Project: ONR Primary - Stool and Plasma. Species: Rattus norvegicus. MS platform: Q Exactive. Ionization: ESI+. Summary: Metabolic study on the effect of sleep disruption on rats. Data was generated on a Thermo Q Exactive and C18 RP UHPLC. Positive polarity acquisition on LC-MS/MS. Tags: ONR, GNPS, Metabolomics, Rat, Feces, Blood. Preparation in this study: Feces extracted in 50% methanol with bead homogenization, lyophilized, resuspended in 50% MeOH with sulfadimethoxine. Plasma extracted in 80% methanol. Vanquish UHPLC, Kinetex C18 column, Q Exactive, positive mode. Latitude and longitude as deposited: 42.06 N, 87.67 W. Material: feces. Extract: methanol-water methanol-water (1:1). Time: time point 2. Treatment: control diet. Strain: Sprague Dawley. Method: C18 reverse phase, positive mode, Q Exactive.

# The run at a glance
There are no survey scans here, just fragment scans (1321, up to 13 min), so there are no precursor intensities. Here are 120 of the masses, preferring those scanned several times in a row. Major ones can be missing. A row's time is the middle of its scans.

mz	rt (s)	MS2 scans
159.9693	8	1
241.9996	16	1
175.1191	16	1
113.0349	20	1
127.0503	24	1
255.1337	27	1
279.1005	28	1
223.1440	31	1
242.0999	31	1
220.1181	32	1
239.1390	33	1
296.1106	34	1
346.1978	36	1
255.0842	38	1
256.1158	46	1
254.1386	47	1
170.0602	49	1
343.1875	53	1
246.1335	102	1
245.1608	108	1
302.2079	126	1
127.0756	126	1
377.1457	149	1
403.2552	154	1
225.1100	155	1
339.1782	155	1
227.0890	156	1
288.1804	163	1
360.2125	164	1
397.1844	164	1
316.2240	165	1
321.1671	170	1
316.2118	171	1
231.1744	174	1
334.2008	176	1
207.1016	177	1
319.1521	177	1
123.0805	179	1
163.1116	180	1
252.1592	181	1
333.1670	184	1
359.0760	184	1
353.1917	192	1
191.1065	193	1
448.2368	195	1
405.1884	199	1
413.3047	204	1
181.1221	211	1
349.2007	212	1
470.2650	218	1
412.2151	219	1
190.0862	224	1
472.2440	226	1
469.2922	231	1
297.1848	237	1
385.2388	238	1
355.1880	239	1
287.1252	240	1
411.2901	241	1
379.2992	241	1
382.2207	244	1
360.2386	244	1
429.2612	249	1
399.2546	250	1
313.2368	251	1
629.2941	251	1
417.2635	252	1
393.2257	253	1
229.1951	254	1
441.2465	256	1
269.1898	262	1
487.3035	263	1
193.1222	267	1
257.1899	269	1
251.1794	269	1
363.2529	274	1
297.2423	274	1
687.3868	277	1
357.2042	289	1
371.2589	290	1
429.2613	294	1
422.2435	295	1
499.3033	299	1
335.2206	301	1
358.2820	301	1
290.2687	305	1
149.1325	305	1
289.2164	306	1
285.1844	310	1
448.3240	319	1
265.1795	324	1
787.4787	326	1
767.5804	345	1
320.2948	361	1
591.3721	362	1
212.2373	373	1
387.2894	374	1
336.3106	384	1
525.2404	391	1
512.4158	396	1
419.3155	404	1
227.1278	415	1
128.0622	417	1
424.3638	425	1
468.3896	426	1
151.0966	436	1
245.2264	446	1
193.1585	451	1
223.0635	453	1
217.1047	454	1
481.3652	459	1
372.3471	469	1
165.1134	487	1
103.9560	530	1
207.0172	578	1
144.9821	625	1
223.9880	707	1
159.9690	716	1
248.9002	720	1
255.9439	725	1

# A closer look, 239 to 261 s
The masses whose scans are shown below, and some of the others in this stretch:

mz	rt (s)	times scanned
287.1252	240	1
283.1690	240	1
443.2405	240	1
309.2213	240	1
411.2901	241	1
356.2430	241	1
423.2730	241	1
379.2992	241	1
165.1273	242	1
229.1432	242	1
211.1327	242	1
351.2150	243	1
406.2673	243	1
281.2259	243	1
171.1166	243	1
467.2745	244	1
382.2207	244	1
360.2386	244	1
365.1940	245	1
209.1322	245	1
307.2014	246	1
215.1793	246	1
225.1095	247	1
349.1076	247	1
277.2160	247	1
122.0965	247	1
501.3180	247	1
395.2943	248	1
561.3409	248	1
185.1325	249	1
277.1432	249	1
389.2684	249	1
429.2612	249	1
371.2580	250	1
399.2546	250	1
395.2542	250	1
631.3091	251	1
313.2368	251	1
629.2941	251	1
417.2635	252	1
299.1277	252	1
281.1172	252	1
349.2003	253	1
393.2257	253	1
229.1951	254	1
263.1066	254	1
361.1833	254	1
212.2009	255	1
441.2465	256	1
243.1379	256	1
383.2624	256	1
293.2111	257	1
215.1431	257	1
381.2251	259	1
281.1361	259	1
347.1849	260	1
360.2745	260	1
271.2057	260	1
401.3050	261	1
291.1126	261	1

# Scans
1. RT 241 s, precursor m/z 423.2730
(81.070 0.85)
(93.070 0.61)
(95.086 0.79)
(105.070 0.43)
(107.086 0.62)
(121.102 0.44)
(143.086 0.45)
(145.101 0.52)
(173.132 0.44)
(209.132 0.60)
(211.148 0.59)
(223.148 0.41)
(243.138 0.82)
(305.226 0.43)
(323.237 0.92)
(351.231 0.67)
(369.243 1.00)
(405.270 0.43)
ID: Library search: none. No confident formula. Mass differences fit 3 H2O to 369.243. Small ions: 145.101 C11H13+, 143.086 C11H11+, 121.102 C9H13+, 107.086 C8H11+, 105.070 C8H9+, 95.086 C7H11+, 93.070 C7H9+, 81.070 C6H9+.

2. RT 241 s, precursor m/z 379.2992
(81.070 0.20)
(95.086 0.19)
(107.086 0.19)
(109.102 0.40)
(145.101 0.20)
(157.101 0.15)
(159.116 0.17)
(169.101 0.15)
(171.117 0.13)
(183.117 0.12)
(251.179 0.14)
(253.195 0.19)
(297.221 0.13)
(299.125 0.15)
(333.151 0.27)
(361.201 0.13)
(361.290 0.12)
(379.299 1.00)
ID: Ion formula C27H39O+; adduct and structure open. Confidence 0.96.
Peak assignments: 379.299 = C27H39O+ precursor | 361.290 = C27H37+ (H2O lost) | 297.221 = C21H29O+ (C6H10 lost) | 253.195 = C19H25+ (C8H14O lost) | 183.117 = C14H15+ (C13H24O lost) | 171.117 = C13H15+ | 169.101 = C13H13+ | 159.116 = C12H15+ | 157.101 = C12H13+ | 145.101 = C11H13+ | 109.102 = C8H13+ | 107.086 = C8H11+ | 95.086 = C7H11+ | 81.070 = C6H9+

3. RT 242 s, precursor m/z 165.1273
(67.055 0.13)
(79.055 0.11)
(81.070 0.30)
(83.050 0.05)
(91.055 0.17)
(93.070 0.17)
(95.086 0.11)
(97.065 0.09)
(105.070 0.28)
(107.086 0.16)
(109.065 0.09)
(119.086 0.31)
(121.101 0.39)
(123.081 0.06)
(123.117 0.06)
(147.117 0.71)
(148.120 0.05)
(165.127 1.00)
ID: Ion formula C11H17O+; adduct and structure open. Confidence 1.00. Class: Organooxygen compounds. May be an in-source fragment.
Peak assignments: 165.127 = C11H17O+ precursor | 147.117 = C11H15+ (H2O lost) | 123.117 = C9H15+ (C2H2O lost) | 123.081 = C8H11O+ (C3H6 lost) | 121.101 = C9H13+ (C2H4O lost) | 119.086 = C9H11+ (C2H6O lost) | 109.065 = C7H9O+ (C4H8 lost) | 107.086 = C8H11+ (C3H6O lost) | 105.070 = C8H9+ (C3H8O lost) | 97.065 = C6H9O+ (C5H8 lost) | 95.086 = C7H11+ (C4H6O lost) | 93.070 = C7H9+ (C4H8O lost) | 91.055 = C7H7+ (C4H10O lost) | 83.050 = C5H7O+ (C6H10 lost) | 81.070 = C6H9+ (C5H8O lost) | 79.055 = C6H7+ (C5H10O lost) | 67.055 = C5H7+ (C6H10O lost)

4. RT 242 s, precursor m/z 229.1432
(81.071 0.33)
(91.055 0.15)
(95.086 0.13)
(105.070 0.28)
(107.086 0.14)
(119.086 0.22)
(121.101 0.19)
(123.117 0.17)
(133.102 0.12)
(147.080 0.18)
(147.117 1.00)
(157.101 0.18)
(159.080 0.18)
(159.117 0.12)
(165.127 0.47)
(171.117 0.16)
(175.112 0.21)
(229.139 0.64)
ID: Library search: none. No confident formula. Mass differences fit 3 H2O to 175.112, CH2O2 + H2O to 165.127. Small ions: 165.127 C11H17O+, 123.117 C9H15+, 121.101 C9H13+, 107.086 C8H11+, 95.086 C7H11+, 81.071 C6H9+.

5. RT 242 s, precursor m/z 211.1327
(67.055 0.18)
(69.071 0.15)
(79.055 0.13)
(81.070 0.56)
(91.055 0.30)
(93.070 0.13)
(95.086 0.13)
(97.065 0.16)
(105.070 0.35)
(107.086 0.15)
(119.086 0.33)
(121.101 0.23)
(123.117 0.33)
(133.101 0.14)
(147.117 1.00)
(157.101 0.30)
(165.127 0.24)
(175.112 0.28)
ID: A weak lead: FA 12:2;O2, C12H20O4, [M+H-H2O]+. Confidence 0.50.
Peak assignments: 175.112 = C12H15O+ (2 H2O lost) | 165.127 = C11H17O+ (CH2O2 lost) | 157.101 = C12H13+ (3 H2O lost) | 147.117 = C11H15+ (CH2O2 + H2O lost) | 133.101 = C10H13+ (C2H6O3 lost) | 123.117 = C9H15+ (C3H4O3 lost) | 121.101 = C9H13+ (C3H6O3 lost) | 119.086 = C9H11+ (C3H8O3 lost) | 107.086 = C8H11+ (C4H8O3 lost) | 105.070 = C8H9+ (C4H10O3 lost) | 97.065 = C6H9O+ (C6H10O2 lost) | 95.086 = C7H11+ (C5H8O3 lost) | 93.070 = C7H9+ (C5H10O3 lost) | 91.055 = C7H7+ (C5H12O3 lost) | 81.070 = C6H9+ (C6H10O3 lost) | 79.055 = C6H7+ (C6H12O3 lost) | 69.071 = C5H9+ (C7H10O3 lost) | 67.055 = C5H7+ (C7H12O3 lost)

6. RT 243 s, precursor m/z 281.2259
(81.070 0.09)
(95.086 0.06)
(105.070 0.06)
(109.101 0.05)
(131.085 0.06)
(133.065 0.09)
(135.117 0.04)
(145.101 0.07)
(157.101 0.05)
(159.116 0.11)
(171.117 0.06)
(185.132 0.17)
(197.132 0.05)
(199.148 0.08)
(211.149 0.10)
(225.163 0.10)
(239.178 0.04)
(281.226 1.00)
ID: Ion formula C21H29+; adduct and structure open. Confidence 1.00.
Peak assignments: 281.226 = C21H29+ precursor | 211.149 = C16H19+ (C5H10 lost) | 197.132 = C15H17+ (C6H12 lost) | 185.132 = C14H17+ (C7H12 lost) | 171.117 = C13H15+ (C8H14 lost) | 159.116 = C12H15+ (C9H14 lost) | 157.101 = C12H13+ (C9H16 lost) | 145.101 = C11H13+ (C10H16 lost) | 135.117 = C10H15+ (C11H14 lost) | 131.085 = C10H11+ (C11H18 lost) | 109.101 = C8H13+ (C13H16 lost) | 105.070 = C8H9+ (C13H20 lost) | 95.086 = C7H11+ (C14H18 lost) | 81.070 = C6H9+

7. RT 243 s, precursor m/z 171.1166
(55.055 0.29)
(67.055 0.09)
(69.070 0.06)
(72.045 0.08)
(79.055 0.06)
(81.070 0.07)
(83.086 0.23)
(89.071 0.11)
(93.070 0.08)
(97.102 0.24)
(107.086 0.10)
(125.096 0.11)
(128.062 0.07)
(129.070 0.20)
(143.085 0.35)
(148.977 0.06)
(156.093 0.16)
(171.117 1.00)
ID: Ion formula C13H15+; adduct and structure open. Confidence 0.95.
Peak assignments: 171.117 = C13H15+ precursor | 156.093 = C12H12+• | 143.085 = C11H11+ (C2H4 lost) | 129.070 = C10H9+ (C3H6 lost) | 128.062 = C10H8+• | 107.086 = C8H11+ (C5H4 lost) | 93.070 = C7H9+ (C6H6 lost) | 83.086 = C6H11+ (C7H4 lost) | 81.070 = C6H9+ (C7H6 lost) | 79.055 = C6H7+ (C7H8 lost) | 69.070 = C5H9+ (C8H6 lost) | 67.055 = C5H7+ (C8H8 lost) | 55.055 = C4H7+ (C9H8 lost)

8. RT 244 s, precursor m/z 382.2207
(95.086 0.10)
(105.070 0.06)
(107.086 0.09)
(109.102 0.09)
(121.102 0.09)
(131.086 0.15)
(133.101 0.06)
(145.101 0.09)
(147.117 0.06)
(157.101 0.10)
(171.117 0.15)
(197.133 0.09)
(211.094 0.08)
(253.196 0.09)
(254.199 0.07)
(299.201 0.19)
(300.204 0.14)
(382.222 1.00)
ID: Ion C18H33NNaO6+, likely [M+Na]+ of C18H33NO6; structure open. This ion alone may not settle the call. Confidence 0.88.
Peak assignments: 382.222 = C18H33NNaO6+ precursor | 211.094 = C9H16NaO4+ (C9H17NO2 lost) | 197.133 = C15H17+ | 171.117 = C13H15+ | 157.101 = C12H13+ | 147.117 = C11H15+ | 145.101 = C11H13+ | 133.101 = C10H13+ | 131.086 = C10H11+ | 121.102 = C9H13+ | 109.102 = C8H13+ | 107.086 = C8H11+ | 105.070 = C8H9+ | 95.086 = C7H11+

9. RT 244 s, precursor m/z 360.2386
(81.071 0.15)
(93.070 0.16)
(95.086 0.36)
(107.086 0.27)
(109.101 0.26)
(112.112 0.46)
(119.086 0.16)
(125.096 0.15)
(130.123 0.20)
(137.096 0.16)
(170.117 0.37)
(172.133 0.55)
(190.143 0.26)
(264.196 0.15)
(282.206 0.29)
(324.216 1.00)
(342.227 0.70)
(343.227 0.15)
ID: Comes out with scan 8, and the two masses fit one molecule, C18H33NO6, as [M+Na]+ there and [M+H]+ here. That would make the ion C18H34NO6+.
Peak assignments: 264.196 = C16H26NO2+ | 190.143 = C9H20NO3+ (C9H14O3 lost) | 172.133 = C9H18NO2+ (C9H16O4 lost) | 170.117 = C9H16NO2+ (C9H18O4 lost) | 137.096 = C9H13O+ | 130.123 = C7H16NO+ | 125.096 = C8H13O+ | 119.086 = C9H11+ | 112.112 = C7H14N+ | 109.101 = C8H13+ | 107.086 = C8H11+ | 95.086 = C7H11+ | 93.070 = C7H9+ | 81.071 = C6H9+

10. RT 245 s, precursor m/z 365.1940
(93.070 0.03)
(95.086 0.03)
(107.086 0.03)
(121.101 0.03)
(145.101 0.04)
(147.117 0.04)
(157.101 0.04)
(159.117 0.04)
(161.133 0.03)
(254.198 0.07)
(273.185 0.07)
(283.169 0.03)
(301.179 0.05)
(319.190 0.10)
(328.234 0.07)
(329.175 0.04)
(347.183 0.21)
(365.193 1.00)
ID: Ion formula C18H30NaO6+; adduct and structure open. This ion alone may not settle the call. Confidence 0.91.
Peak assignments: 365.193 = C18H30NaO6+ precursor | 347.183 = C18H28NaO5+ (H2O lost) | 301.179 = C17H26NaO3+ (CH2O2 + H2O lost) | 273.185 = C18H25O2+ | 161.133 = C12H17+ | 159.117 = C12H15+ | 157.101 = C12H13+ | 147.117 = C11H15+ | 145.101 = C11H13+ | 121.101 = C9H13+ | 107.086 = C8H11+ | 95.086 = C7H11+ | 93.070 = C7H9+

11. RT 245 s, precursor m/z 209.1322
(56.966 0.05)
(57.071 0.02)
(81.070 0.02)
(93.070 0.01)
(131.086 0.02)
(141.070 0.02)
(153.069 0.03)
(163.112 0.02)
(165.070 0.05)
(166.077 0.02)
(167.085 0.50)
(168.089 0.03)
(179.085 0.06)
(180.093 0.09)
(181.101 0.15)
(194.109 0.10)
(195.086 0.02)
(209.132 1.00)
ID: Ion formula C16H17+; adduct and structure open. Confidence 0.99.
Peak assignments: 209.132 = C16H17+ precursor | 194.109 = C15H14+• | 181.101 = C14H13+ (C2H4 lost) | 180.093 = C14H12+• | 179.085 = C14H11+ (C2H6 lost) | 167.085 = C13H11+ (C3H6 lost) | 165.070 = C13H9+ (C3H8 lost) | 153.069 = C12H9+ (C4H8 lost) | 81.070 = C6H9+ (C10H8 lost)

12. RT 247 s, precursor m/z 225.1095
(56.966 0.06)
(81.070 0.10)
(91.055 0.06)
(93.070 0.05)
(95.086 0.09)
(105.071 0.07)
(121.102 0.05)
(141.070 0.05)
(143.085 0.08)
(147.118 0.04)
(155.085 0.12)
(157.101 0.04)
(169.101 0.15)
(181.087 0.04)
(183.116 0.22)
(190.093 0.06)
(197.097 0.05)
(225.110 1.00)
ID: Ion formula C10H18NaO4+; adduct and structure open. This ion alone may not settle the call.

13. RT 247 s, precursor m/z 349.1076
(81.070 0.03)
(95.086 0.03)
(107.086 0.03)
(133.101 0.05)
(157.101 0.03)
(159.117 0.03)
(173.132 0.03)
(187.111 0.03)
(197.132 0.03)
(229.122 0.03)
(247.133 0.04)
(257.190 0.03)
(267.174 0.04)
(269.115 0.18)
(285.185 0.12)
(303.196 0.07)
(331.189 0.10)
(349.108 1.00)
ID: Ion C16H22NaO5S+, likely [M+Na]+ of C16H22O5S; structure open. Confidence 0.91.
Peak assignments: 349.108 = C16H22NaO5S+ precursor | 269.115 = C15H18NaO3+ (CH4O2S lost) | 247.133 = C15H19O3+ (CH3NaO2S lost) | 197.132 = C15H17+ | 187.111 = C13H15O+ (C3H7NaO4S lost) | 173.132 = C13H17+ (C3H5NaO5S lost) | 159.117 = C12H15+ (C4H7NaO5S lost) | 157.101 = C12H13+ (C4H9NaO5S lost) | 133.101 = C10H13+ | 107.086 = C8H11+ | 95.086 = C7H11+ | 81.070 = C6H9+

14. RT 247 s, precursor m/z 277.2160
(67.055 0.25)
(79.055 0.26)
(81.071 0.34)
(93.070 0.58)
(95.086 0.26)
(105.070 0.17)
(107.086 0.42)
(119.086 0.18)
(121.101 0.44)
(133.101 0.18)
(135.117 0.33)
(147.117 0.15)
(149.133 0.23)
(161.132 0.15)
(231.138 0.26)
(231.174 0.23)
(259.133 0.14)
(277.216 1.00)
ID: Ion formula C18H29O2+; adduct and structure open. Confidence 1.00.
Peak assignments: 277.216 = C18H29O2+ precursor | 231.174 = C16H23O+ (C2H6O lost) | 161.132 = C12H17+ (C6H12O2 lost) | 149.133 = C11H17+ (C7H12O2 lost) | 147.117 = C11H15+ (C7H14O2 lost) | 135.117 = C10H15+ (C8H14O2 lost) | 133.101 = C10H13+ (C8H16O2 lost) | 121.101 = C9H13+ (C9H16O2 lost) | 119.086 = C9H11+ (C9H18O2 lost) | 107.086 = C8H11+ (C10H18O2 lost) | 105.070 = C8H9+ (C10H20O2 lost) | 95.086 = C7H11+ (C11H18O2 lost) | 93.070 = C7H9+ (C11H20O2 lost) | 81.071 = C6H9+ (C12H20O2 lost) | 79.055 = C6H7+ (C12H22O2 lost) | 67.055 = C5H7+

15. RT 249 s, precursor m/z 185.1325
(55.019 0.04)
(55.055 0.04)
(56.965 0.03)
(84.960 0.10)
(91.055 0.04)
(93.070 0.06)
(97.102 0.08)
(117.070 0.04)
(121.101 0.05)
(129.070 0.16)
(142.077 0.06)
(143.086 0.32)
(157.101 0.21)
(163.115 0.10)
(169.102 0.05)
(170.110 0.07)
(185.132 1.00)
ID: Ion formula C14H17+; adduct and structure open. Confidence 1.00.
Peak assignments: 185.132 = C14H17+ precursor | 170.110 = C13H14+• | 169.102 = C13H13+ (CH4 lost) | 157.101 = C12H13+ (C2H4 lost) | 143.086 = C11H11+ (C3H6 lost) | 142.077 = C11H10+• | 129.070 = C10H9+ (C4H8 lost) | 121.101 = C9H13+ (C5H4 lost) | 117.070 = C9H9+ (C5H8 lost) | 97.102 = C7H13+ (C7H4 lost) | 93.070 = C7H9+ (C7H8 lost) | 91.055 = C7H7+ (C7H10 lost) | 55.055 = C4H7+ (C10H10 lost)

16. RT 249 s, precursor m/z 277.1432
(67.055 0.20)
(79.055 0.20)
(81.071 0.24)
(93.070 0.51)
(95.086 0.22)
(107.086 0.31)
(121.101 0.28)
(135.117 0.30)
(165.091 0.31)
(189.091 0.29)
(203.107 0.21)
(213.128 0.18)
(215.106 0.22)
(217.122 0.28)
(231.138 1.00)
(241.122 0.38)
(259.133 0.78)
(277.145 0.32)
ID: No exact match. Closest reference: 7alpha-Hydroxydehydrocostus lactone, C=C1CCC2(O)C(=C)C(=O)OC2C2C(=C)CCC12 ([M+H]+ 247.1329), shifted by +30.0106 (+CH2O). 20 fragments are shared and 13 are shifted. Likely C16H20O4, observed as [M+H]+. The link is tentative.
Peak assignments: 277.145 = C16H21O4+ precursor | 259.133 = C16H19O3+ (H2O lost) | 241.122 = C16H17O2+ (2 H2O lost) | 231.138 = C15H19O2+ (CH2O2 lost) | 217.122 = C14H17O2+ (C2H4O2 lost) | 213.128 = C15H17O+ (CH2O2 + H2O lost) | 203.107 = C13H15O2+ (C3H6O2 lost) | 189.091 = C12H13O2+ (C4H8O2 lost) | 165.091 = C10H13O2+ (C6H8O2 lost) | 135.117 = C10H15+ (C6H6O4 lost) | 121.101 = C9H13+ (C7H8O4 lost) | 107.086 = C8H11+ (C8H10O4 lost) | 95.086 = C7H11+ (C9H10O4 lost) | 93.070 = C7H9+ (C9H12O4 lost) | 81.071 = C6H9+ (C10H12O4 lost) | 79.055 = C6H7+ (C10H14O4 lost) | 67.055 = C5H7+

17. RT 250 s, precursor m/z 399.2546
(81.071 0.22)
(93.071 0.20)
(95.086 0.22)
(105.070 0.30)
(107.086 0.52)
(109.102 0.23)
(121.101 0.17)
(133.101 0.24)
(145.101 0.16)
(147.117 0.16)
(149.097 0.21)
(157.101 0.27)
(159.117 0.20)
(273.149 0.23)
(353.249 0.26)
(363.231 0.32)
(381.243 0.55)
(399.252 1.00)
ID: Ion formula C25H35O4+; adduct and structure open. Confidence 0.99.
Peak assignments: 399.252 = C25H35O4+ precursor | 381.243 = C25H33O3+ (H2O lost) | 353.249 = C24H33O2+ (CH2O2 lost) | 273.149 = C17H21O3+ (C8H14O lost) | 159.117 = C12H15+ | 157.101 = C12H13+ | 149.097 = C10H13O+ | 147.117 = C11H15+ | 145.101 = C11H13+ | 133.101 = C10H13+ | 121.101 = C9H13+ | 109.102 = C8H13+ | 107.086 = C8H11+ | 105.070 = C8H9+ | 95.086 = C7H11+ | 93.071 = C7H9+ | 81.071 = C6H9+

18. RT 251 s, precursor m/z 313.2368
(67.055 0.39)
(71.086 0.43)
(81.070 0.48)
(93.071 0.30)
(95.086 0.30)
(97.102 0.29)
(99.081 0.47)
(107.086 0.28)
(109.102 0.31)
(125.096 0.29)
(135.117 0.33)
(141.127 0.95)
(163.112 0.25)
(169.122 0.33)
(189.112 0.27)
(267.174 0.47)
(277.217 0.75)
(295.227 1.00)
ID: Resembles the [M+H-H2O]+ spectrum of 8-hydroxy-8-(3-octyloxiran-2-yl)octanoic acid (CCCCCCCCC1OC1C(O)CCCCCCC(=O)O, m/z 297.2424); the precursor differs by +O. (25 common, 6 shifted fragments) That gives C18H33O4+. The scaffold is a hypothesis.
Peak assignments: 295.227 = C18H31O3+ (H2O lost) | 277.217 = C18H29O2+ (2 H2O lost) | 163.112 = C11H15O+ | 141.127 = C9H17O+ (C9H16O3 lost) | 135.117 = C10H15+ (C8H18O4 lost) | 125.096 = C8H13O+ (C10H20O3 lost) | 109.102 = C8H13+ | 107.086 = C8H11+ | 99.081 = C6H11O+ | 97.102 = C7H13+ | 95.086 = C7H11+ | 93.071 = C7H9+ | 81.070 = C6H9+ | 71.086 = C5H11+ | 67.055 = C5H7+

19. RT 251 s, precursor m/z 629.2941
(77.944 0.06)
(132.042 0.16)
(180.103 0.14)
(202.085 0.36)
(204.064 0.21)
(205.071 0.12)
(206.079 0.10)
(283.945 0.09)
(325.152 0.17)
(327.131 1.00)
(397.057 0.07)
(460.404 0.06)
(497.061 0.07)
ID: Ion C33H42N4NaO7+, likely [M+Na]+ of C33H42N4O7; structure open. Confidence 0.71. Class: Tetrapyrroles and derivatives.
Peak assignments: 325.152 = C14H21N4O5+ | 206.079 = C9H13NNaO3+ | 204.064 = C9H11NNaO3+ | 202.085 = C10H13NNaO2+ | 180.103 = C10H14NO2+ | 132.042 = C6H7NNaO+

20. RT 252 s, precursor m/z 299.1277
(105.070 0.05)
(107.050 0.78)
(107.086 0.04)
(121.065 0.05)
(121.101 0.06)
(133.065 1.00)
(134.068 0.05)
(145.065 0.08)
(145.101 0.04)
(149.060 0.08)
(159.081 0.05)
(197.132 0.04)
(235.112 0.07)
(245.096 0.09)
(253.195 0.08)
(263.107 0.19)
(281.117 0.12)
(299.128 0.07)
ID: [M+H]+ of Enterolactone (C18H18O4); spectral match. O=C1OCC(Cc2cccc(O)c2)C1Cc1cccc(O)c1.
Peak assignments: 299.128 = C18H19O4+ precursor | 281.117 = C18H17O3+ (H2O lost) | 263.107 = C18H15O2+ (2 H2O lost) | 245.096 = C18H13O+ (3 H2O lost) | 235.112 = C17H15O+ (CH2O2 + H2O lost) | 159.081 = C11H11O+ (C7H8O3 lost) | 149.060 = C9H9O2+ (C9H10O2 lost) | 145.065 = C10H9O+ (C8H10O3 lost) | 133.065 = C9H9O+ (C9H10O3 lost) | 121.065 = C8H9O+ (C10H10O3 lost) | 107.050 = C7H7O+ (piece *Cc1cccc(O)c1) | 105.070 = C8H9+ (C10H10O4 lost)

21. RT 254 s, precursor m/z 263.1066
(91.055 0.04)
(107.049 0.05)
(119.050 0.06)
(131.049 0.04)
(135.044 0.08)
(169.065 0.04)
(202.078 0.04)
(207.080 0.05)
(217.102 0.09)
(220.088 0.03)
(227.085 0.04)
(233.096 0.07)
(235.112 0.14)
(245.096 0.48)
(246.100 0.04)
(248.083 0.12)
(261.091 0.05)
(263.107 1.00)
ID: Comes out with scan 20, and the two masses fit one molecule, C18H18O4, as [M+H]+ there and [M+H-2H2O]+ here. That would make the ion C18H15O2+.
Peak assignments: 263.107 = C18H15O2+ precursor | 248.083 = C17H12O2+• | 245.096 = C18H13O+ (H2O lost) | 235.112 = C17H15O+ (CO lost) | 233.096 = C17H13O+ (CH2O lost) | 227.085 = C18H11+ (2 H2O lost) | 217.102 = C17H13+ (CH2O2 lost) | 207.080 = C15H11O+ (C3H4O lost) | 169.065 = C12H9O+ (C6H6O lost) | 135.044 = C8H7O2+ (C10H8 lost) | 131.049 = C9H7O+ (C9H8O lost) | 119.050 = C8H7O+ (C10H8O lost) | 107.049 = C7H7O+ (C11H8O lost) | 91.055 = C7H7+ (C11H8O2 lost)

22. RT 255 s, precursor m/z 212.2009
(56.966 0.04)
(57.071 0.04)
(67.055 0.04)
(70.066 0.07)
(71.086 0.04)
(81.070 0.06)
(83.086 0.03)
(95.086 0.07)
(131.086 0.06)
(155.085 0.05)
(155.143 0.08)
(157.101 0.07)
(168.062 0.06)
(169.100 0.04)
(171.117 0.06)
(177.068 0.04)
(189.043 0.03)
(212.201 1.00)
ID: Tentative composition C13H26NO+.

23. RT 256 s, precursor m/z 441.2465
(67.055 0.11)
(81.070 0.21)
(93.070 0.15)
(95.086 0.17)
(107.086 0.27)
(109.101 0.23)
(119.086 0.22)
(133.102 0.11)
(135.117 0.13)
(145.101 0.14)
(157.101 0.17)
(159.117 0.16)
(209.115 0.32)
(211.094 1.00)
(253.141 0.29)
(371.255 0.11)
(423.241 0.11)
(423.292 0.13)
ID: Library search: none. No confident formula. Small ions: 159.117 C12H15+, 145.101 C11H13+, 135.117 C10H15+, 133.102 C10H13+, 119.086 C9H11+, 109.101 C8H13+, 107.086 C8H11+, 95.086 C7H11+, 93.070 C7H9+, 81.070 C6H9+.

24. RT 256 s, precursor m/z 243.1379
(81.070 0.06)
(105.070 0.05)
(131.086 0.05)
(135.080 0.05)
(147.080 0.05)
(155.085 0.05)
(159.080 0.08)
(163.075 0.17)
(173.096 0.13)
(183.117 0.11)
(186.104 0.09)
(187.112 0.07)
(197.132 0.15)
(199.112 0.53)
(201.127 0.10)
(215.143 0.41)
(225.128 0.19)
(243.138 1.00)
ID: Ion formula C16H19O2+; adduct and structure open. Confidence 1.00.
Peak assignments: 243.138 = C16H19O2+ precursor | 225.128 = C16H17O+ (H2O lost) | 215.143 = C15H19O+ (CO lost) | 201.127 = C14H17O+ (C2H2O lost) | 199.112 = C14H15O+ (C2H4O lost) | 197.132 = C15H17+ (CH2O2 lost) | 187.112 = C13H15O+ (C3H4O lost) | 186.104 = C13H14O+• | 183.117 = C14H15+ (C2H4O2 lost) | 173.096 = C12H13O+ (C4H6O lost) | 163.075 = C10H11O2+ (C6H8 lost) | 159.080 = C11H11O+ (C5H8O lost) | 155.085 = C12H11+ (C4H8O2 lost) | 147.080 = C10H11O+ (C6H8O lost) | 135.080 = C9H11O+ (C7H8O lost) | 131.086 = C10H11+ (C6H8O2 lost) | 105.070 = C8H9+ (C8H10O2 lost) | 81.070 = C6H9+ (C10H10O2 lost)

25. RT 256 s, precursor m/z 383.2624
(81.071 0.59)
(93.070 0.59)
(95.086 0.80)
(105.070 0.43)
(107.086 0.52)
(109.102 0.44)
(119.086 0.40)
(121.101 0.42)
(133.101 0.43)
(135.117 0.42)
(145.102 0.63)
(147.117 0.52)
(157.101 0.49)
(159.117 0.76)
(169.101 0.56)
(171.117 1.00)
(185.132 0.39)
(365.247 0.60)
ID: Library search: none. No confident formula. Small ions: 169.101 C13H13+, 157.101 C12H13+, 147.117 C11H15+, 145.102 C11H13+, 135.117 C10H15+, 133.101 C10H13+, 121.101 C9H13+, 119.086 C9H11+, 109.102 C8H13+, 107.086 C8H11+, 105.070 C8H9+, 95.086 C7H11+, 93.070 C7H9+, 81.071 C6H9+.

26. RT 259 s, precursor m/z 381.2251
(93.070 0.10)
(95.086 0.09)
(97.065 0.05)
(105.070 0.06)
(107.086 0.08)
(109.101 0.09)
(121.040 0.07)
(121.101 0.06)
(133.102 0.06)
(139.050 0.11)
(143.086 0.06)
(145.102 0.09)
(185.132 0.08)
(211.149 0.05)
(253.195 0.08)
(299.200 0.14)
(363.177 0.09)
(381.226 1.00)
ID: Tentative composition C19H34NaO6+. This ion alone may not settle the call. Confidence 0.64.
Peak assignments: 381.226 = C19H34NaO6+ precursor | 211.149 = C16H19+ | 185.132 = C14H17+ | 145.102 = C11H13+ | 143.086 = C11H11+ | 133.102 = C10H13+ | 121.101 = C9H13+ | 109.101 = C8H13+ | 107.086 = C8H11+ | 105.070 = C8H9+ | 97.065 = C6H9O+ | 95.086 = C7H11+ | 93.070 = C7H9+

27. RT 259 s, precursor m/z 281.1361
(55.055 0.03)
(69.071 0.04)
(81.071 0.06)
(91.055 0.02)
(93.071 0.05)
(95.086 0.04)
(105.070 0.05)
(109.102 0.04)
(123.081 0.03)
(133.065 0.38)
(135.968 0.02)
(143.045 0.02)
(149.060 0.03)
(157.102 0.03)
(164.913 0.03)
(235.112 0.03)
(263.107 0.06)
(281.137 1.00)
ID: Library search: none. No confident formula. Small ions: 157.102 C12H13+, 123.081 C8H11O+, 105.070 C8H9+, 91.055 C7H7+.

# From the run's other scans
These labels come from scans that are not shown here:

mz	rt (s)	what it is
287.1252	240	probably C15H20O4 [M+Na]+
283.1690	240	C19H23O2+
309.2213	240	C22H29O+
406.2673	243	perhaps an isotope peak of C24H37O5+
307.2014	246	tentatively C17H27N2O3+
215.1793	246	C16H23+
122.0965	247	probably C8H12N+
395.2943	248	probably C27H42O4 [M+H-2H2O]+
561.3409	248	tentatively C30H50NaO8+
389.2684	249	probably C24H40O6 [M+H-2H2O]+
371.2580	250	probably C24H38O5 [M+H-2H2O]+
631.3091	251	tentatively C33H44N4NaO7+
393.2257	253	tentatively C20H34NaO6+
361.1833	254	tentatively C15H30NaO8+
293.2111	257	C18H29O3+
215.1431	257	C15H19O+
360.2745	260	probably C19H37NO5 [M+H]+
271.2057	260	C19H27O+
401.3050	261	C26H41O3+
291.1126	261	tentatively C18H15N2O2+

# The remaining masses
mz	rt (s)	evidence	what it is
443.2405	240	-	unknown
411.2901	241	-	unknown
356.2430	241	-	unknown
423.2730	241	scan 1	unknown
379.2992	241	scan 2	C27H39O+
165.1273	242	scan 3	C11H17O+
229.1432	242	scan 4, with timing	probably [M+H]+ of the molecule that gives 211.1327 (tentatively FA 12:2;O2)
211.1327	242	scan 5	tentatively FA 12:2;O2, C12H20O4 [M+H-H2O]+
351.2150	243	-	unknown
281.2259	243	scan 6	C21H29+
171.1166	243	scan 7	C13H15+
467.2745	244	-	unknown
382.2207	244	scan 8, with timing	probably [M+Na]+ of the molecule that gives 360.2386 (C18H33NO6)
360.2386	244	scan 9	probably C18H33NO6 [M+H]+
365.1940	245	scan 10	probably C18H30NaO6+
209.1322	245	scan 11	C16H17+
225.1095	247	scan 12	probably C10H18NaO4+
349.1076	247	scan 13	probably C16H22O5S [M+Na]+
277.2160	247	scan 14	C18H29O2+
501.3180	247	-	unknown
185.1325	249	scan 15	C14H17+
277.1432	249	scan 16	probably C16H20O4 [M+H]+
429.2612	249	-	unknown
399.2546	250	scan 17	C25H35O4+
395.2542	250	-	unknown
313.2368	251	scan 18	C18H33O4+
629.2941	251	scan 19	probably C33H42N4O7 [M+Na]+
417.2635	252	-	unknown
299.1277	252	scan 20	putatively Enterolactone, C18H18O4 [M+H]+
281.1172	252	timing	probably [M+H-H2O]+ of the molecule that gives 299.1277 (putatively Enterolactone)
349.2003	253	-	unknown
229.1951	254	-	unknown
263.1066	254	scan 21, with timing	probably [M+H-2H2O]+ of the molecule that gives 299.1277 (putatively Enterolactone)
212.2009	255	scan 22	tentatively C13H26NO+
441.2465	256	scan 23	unknown
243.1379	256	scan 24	C16H19O2+
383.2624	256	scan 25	unknown
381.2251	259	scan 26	tentatively C19H34NaO6+
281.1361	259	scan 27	unknown
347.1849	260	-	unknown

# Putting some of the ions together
- At 242 s, 2 masses probably come from one molecule, tentatively FA 12:2;O2 (C12H20O4): 211.1327 [M+H-H2O]+ and 229.1432 [M+H]+.
- At 244 s, 2 masses probably come from one molecule, C18H33NO6: 360.2386 [M+H]+ and 382.2207 [M+Na]+.
- At 252 s, 3 masses probably come from one molecule, putatively Enterolactone (C18H18O4): 299.1277 [M+H]+, 281.1172 [M+H-H2O]+ and 263.1066 [M+H-2H2O]+.